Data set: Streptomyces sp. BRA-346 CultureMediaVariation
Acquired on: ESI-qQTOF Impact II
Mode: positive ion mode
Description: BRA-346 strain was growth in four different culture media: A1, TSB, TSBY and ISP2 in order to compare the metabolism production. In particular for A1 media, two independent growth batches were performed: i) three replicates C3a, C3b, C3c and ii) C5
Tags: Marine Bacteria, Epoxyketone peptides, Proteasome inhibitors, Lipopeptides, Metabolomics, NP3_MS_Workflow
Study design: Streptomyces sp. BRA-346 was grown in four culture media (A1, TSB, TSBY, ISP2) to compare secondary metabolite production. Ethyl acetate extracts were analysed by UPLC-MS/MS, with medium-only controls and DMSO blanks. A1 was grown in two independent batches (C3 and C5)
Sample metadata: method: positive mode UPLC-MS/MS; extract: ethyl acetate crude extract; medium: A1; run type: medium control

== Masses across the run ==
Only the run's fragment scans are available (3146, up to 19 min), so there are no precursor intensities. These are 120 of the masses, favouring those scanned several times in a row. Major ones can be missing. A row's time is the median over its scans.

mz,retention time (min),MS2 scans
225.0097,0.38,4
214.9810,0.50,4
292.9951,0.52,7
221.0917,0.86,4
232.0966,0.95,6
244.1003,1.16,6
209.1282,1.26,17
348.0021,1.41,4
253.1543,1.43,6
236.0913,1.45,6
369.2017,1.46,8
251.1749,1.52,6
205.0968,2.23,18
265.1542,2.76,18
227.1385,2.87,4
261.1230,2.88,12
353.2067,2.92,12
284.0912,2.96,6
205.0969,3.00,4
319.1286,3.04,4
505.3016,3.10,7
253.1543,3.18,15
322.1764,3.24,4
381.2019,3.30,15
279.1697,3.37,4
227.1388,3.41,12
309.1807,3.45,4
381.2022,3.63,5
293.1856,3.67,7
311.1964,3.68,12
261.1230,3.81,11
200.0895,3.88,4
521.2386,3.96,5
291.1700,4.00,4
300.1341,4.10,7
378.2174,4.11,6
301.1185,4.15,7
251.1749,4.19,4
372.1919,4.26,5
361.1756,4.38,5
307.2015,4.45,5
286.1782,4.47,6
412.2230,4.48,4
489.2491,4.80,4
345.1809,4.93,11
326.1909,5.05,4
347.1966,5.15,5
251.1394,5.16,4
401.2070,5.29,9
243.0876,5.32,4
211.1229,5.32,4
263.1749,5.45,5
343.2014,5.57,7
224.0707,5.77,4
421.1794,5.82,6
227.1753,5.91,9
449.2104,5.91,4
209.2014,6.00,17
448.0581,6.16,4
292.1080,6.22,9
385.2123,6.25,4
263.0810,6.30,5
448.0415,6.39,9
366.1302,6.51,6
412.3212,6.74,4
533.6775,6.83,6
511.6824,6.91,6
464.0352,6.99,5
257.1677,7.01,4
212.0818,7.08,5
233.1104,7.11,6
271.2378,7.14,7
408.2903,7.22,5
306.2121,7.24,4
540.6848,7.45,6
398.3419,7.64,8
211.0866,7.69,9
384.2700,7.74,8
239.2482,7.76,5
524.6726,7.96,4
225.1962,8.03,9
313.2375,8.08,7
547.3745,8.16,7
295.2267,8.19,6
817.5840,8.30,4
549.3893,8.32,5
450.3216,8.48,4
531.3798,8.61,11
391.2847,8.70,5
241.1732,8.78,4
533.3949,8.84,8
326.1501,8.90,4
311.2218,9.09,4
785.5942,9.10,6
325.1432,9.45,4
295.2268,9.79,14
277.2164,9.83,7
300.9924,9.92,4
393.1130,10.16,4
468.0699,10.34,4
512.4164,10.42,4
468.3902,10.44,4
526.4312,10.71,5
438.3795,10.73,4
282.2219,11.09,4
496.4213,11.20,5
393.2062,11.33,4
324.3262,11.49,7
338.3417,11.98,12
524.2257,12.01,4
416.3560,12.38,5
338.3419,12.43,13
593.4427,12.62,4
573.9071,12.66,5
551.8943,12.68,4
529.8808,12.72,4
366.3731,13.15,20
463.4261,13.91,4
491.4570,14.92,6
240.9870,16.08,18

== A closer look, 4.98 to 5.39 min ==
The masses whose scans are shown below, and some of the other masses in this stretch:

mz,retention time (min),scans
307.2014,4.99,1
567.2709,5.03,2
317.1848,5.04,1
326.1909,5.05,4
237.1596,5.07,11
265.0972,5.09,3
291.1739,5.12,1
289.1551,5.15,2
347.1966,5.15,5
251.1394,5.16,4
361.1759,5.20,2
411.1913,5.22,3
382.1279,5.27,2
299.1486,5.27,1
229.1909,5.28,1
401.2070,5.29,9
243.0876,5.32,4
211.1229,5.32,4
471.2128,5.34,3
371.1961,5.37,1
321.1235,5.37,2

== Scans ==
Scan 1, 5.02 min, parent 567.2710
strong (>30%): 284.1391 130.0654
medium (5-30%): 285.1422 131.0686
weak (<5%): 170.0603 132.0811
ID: Assigned ions: 170.0603 C11H8NO+, 130.0654 C9H8N+. Composition C32H35N6O4+; not identified further. Confidence 1.00. Likely class: Carboxylic acids and derivatives.

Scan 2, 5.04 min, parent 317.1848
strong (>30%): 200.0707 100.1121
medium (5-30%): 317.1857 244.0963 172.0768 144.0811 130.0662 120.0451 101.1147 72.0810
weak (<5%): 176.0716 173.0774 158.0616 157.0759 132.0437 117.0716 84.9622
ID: Likely formula C18H24N2O3 ([M+H]+, ion C18H25N2O3+). Confidence 0.98. Likely class: Benzene and substituted derivatives.
Possible structures for C18H24N2O3 [M+H]+ (probability):
  CCN(CC)CCOC(=O)c1ccc(NCc2ccco2)cc1 (in silico) (14%)
  not listed (86%)

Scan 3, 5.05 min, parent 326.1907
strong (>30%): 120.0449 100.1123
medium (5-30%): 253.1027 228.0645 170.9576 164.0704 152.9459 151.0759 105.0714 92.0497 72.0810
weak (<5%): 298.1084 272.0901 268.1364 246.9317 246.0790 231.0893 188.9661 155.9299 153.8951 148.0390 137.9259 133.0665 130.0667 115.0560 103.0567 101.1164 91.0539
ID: By mass alone: 100.1123 C6H14N+, 92.0497 C6H6N+, 72.0810 C4H10N+.

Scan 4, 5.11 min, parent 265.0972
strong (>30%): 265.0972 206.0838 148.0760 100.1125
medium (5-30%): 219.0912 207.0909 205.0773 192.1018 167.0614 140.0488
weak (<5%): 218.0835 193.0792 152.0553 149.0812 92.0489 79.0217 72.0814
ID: Precursor loses C2H4O2 to 205.0773. Composition C16H13N2O2+; not identified further. A better scan would help confirm this.

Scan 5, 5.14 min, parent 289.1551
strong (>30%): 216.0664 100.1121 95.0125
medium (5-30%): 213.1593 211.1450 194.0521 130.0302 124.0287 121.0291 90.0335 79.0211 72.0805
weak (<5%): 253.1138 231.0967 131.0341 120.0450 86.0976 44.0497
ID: Ranked ion formulas (unconfirmed): C16H21N2O3+, score 0.77. If right, neutral C16H20N2O3, [M+H]+. Under C16H21N2O3+: fragments: 216.0664 C12H10NO3+, 100.1121 C6H14N+, 95.0125 C5H3O2+, 90.0335 C6H4N+.

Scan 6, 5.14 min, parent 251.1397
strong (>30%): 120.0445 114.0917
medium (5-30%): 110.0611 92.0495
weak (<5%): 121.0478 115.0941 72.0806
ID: Fragment formulas: 120.0445 C7H6NO+, 114.0917 C6H12NO+, 110.0611 C6H8NO+, 92.0495 C6H6N+. Likely formula C13H18N2O3 ([M+H]+, ion C13H19N2O3+). Confidence 0.96. Likely class: Benzene and substituted derivatives.

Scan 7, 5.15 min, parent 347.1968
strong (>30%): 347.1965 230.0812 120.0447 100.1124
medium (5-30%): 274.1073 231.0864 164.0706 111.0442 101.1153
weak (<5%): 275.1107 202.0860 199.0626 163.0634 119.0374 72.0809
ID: Fragments: 230.0812 C13H12NO3+, 120.0447 C7H6NO+, 100.1124 C6H14N+. Likely formula C19H26N2O4 ([M+H]+, ion C19H27N2O4+). Confidence 0.99. Likely class: Benzene and substituted derivatives.
Possible structures for C19H26N2O4 [M+H]+ (probability):
  CCN(CC)CCOC(=O)c1ccc(NCc2ccc(CO)o2)cc1 (in silico) (17%)
  not listed (83%)

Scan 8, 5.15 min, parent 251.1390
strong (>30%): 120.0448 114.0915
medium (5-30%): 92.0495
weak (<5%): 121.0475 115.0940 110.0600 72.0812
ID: Assigned product ions: 120.0448 C7H6NO+, 114.0915 C6H12NO+, 92.0495 C6H6N+. Likely formula C13H18N2O3 ([M+H]+, ion C13H19N2O3+). Confidence 0.96. Likely class: Benzene and substituted derivatives.

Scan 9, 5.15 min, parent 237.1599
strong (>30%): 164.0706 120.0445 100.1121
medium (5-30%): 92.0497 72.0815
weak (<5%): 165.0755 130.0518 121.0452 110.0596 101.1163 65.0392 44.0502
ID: Assigned ions: 164.0706 C9H10NO2+, 120.0445 C7H6NO+, 100.1121 C6H14N+. C13H20N2O2, seen as [M+H]+. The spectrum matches Procaine, c1(N)ccc(C(=O)OCCN(CC)CC)cc1 (MSI level 2). Class: Benzene and substituted derivatives.

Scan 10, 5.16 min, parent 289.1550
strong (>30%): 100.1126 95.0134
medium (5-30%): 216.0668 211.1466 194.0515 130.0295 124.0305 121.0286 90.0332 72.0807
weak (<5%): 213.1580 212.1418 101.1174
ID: Assigned ions: 216.0668 C12H10NO3+, 121.0286 C7H5O2+, 100.1126 C6H14N+, 95.0134 C5H3O2+, 90.0332 C6H4N+, 72.0807 C4H10N+. Ion C16H21N2O3+; neutral C16H20N2O3, RDBE 8; structure open.

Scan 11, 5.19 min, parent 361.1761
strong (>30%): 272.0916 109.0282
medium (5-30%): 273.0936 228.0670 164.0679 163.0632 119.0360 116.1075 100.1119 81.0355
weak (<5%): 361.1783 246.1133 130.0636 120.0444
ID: Ranked ion formulas (unconfirmed): C19H25N2O5+, score 0.86. If right, neutral C19H24N2O5, [M+H]+. Under C19H25N2O5+: fragment formulas: 272.0916 C15H14NO4+, 116.1075 C6H14NO+, 109.0282 C6H5O2+.

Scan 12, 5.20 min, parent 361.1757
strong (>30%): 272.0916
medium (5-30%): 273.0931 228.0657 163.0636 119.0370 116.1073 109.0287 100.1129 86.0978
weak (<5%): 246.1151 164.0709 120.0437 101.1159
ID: Ranked ion formulas (unconfirmed): C19H25N2O5+, score 0.81. If right, neutral C19H24N2O5, [M+H]+. Under C19H25N2O5+: fragments: 272.0916 C15H14NO4+, 228.0657 C13H10NO3+, 109.0287 C6H5O2+, 100.1129 C6H14N+.

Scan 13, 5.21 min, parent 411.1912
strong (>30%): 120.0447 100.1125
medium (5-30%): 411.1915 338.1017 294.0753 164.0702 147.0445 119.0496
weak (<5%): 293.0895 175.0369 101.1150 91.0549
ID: [M+H]+ of C23H26N2O5; a weak lead is CCN(CC)CCOC(=O)c1ccc(NC(=O)C2Cc3ccccc3OC2=O)cc1 or something close to it. Confidence 0.51. Likely class: Benzene and substituted derivatives.
Possible structures for C23H26N2O5 [M+H]+ (probability):
  CCN(CC)CCOC(=O)c1ccc(NC(=O)C2Cc3ccccc3OC2=O)cc1 (41%)
  CCN(CC)CCOC(=O)c1ccc(NC(=O)C=Cc2ccc3c(c2)OCO3)cc1 (6%)
  not listed (53%)

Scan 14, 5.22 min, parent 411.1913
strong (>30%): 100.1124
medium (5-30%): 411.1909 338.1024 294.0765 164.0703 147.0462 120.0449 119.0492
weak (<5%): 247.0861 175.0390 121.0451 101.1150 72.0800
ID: Fragment formulas: 294.0765 C17H12NO4+, 120.0449 C7H6NO+, 100.1124 C6H14N+. [M+H]+ of C23H26N2O5; a weak lead is CCN(CC)CCOC(=O)c1ccc(NC(=O)C2Cc3ccccc3OC2=O)cc1 or something close to it. Confidence 0.51. Likely class: Benzene and substituted derivatives.
Possible structures for C23H26N2O5 [M+H]+ (probability):
  CCN(CC)CCOC(=O)c1ccc(NC(=O)C2Cc3ccccc3OC2=O)cc1 (41%)
  CCN(CC)CCOC(=O)c1ccc(NC(=O)C=Cc2ccc3c(c2)OCO3)cc1 (6%)
  not listed (53%)

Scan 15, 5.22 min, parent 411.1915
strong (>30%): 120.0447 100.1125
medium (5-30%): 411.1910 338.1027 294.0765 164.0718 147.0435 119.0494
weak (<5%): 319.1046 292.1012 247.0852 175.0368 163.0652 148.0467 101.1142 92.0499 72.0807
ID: Fragment formulas: 338.1027 C19H16NO5+, 294.0765 C17H12NO4+, 164.0718 C9H10NO2+, 120.0447 C7H6NO+, 119.0494 C8H7O+, 100.1125 C6H14N+. [M+H]+ of C23H26N2O5; a weak lead is CCN(CC)CCOC(=O)c1ccc(NC(=O)C2Cc3ccccc3OC2=O)cc1 or something close to it. Confidence 0.51. Likely class: Benzene and substituted derivatives.
Possible structures for C23H26N2O5 [M+H]+ (probability):
  CCN(CC)CCOC(=O)c1ccc(NC(=O)C2Cc3ccccc3OC2=O)cc1 (41%)
  CCN(CC)CCOC(=O)c1ccc(NC(=O)C=Cc2ccc3c(c2)OCO3)cc1 (6%)
  not listed (53%)

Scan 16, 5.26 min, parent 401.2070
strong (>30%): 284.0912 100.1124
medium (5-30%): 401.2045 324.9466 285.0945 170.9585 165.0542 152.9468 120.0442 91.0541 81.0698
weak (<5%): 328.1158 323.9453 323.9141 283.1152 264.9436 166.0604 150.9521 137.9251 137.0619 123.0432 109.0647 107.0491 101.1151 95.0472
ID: By mass alone: 100.1124 C6H14N+, 91.0541 C7H7+, 81.0698 C6H9+. Ranked ion formulas (unconfirmed): C22H29N2O5+, score 0.30.

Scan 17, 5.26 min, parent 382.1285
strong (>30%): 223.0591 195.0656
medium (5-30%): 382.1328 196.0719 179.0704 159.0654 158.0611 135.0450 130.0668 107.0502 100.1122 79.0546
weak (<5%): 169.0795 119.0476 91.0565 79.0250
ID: By mass alone: 107.0502 C7H7O+, 100.1122 C6H14N+, 79.0546 C6H7+.

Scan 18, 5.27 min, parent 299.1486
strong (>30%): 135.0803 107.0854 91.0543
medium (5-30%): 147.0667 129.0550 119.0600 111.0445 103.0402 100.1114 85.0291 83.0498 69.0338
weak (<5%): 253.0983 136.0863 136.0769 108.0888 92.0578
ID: Assigned product ions: 135.0803 C9H11O+, 107.0854 C8H11+. Likely formula C15H22O6 ([M+H]+, ion C15H23O6+). Confidence 0.94.
Possible structures for C15H22O6 [M+H]+ (probability):
  Cc1ccc(C2OCC(O)C(C(O)C(O)CO)O2)cc1C (17%)
  Cc1ccc(C2OC(CO)C(O)C(C(O)CO)O2)cc1C (8%)
  Cc1ccc(C2OCC(O)C(C(O)C(O)CO)O2)c(C)c1 (6%)
  not listed (69%)

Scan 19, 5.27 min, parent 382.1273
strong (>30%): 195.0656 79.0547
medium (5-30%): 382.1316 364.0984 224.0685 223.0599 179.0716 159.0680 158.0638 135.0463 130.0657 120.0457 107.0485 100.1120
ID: By mass alone: 130.0657 C9H8N+, 100.1120 C6H14N+, 79.0547 C6H7+.

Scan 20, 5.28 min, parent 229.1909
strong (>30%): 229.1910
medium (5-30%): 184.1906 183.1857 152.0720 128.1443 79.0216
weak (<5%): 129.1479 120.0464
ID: Precursor loses CH2O2 to 183.1857. Fragments: 183.1857 C11H23N2+, 128.1443 C8H18N+. Best ion formula, uncertain: C12H25N2O2+. Confidence 0.86. Likely class: Carboxylic acids and derivatives.

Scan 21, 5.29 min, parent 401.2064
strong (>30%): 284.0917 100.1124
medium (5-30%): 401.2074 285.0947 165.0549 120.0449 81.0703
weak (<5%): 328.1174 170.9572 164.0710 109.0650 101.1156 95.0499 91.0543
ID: Assigned product ions: 284.0917 C16H14NO4+, 165.0549 C9H9O3+, 120.0449 C7H6NO+, 100.1124 C6H14N+. Likely formula C22H28N2O5 ([M+H]+, ion C22H29N2O5+). Confidence 0.97. Likely class: Benzene and substituted derivatives.

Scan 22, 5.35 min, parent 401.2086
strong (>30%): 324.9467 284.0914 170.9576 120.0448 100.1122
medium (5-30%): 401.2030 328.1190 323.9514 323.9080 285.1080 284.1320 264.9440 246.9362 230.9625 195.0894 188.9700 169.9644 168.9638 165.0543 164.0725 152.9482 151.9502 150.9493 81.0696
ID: Fragments: 284.0914 C16H14NO4+, 165.0543 C9H9O3+, 120.0448 C7H6NO+, 100.1122 C6H14N+. Best ion formula, uncertain: C22H29N2O5+. Confidence 0.69.
Possible structures for C22H28N2O5 [M+H]+ (probability):
  CCN(CC)CCOC(=O)c1ccc(NC(=O)C2C3CC4OC(=O)C2C4C3)cc1 (in silico) (14%)
  CCN(CC)CCOC(=O)c1ccc(NC=C2C(=O)C(C)(O)C(=O)C=C2C)cc1 (8%)
  not listed (78%)

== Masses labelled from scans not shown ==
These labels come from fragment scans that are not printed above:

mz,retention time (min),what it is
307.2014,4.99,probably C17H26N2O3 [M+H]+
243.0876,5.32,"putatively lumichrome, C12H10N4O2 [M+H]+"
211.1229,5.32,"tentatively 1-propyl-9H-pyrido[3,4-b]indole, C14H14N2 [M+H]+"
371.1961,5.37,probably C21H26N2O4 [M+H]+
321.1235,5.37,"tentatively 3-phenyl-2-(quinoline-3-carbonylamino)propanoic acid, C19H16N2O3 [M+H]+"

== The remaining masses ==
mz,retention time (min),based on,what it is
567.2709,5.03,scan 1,C32H35N6O4+
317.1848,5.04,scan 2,probably C18H24N2O3 [M+H]+
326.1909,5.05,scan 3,unknown
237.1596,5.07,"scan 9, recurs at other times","putatively Procaine, C13H20N2O2 [M+H]+ (perhaps background, or a peak's tail)"
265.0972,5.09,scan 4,probably C16H13N2O2+
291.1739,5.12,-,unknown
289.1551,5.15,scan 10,C16H21N2O3+
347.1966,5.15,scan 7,probably C19H26N2O4 [M+H]+
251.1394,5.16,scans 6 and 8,probably C13H18N2O3 [M+H]+
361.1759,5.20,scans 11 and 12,unknown
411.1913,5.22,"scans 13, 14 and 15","tentatively CCN(CC)CCOC(=O)c1ccc(NC(=O)C2Cc3ccccc3OC2=O)cc1 or an isomer, C23H26N2O5 [M+H]+"
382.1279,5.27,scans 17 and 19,unknown
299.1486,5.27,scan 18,probably C15H22O6 [M+H]+
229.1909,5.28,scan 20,tentatively C12H25N2O2+
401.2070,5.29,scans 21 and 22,probably C22H28N2O5 [M+H]+
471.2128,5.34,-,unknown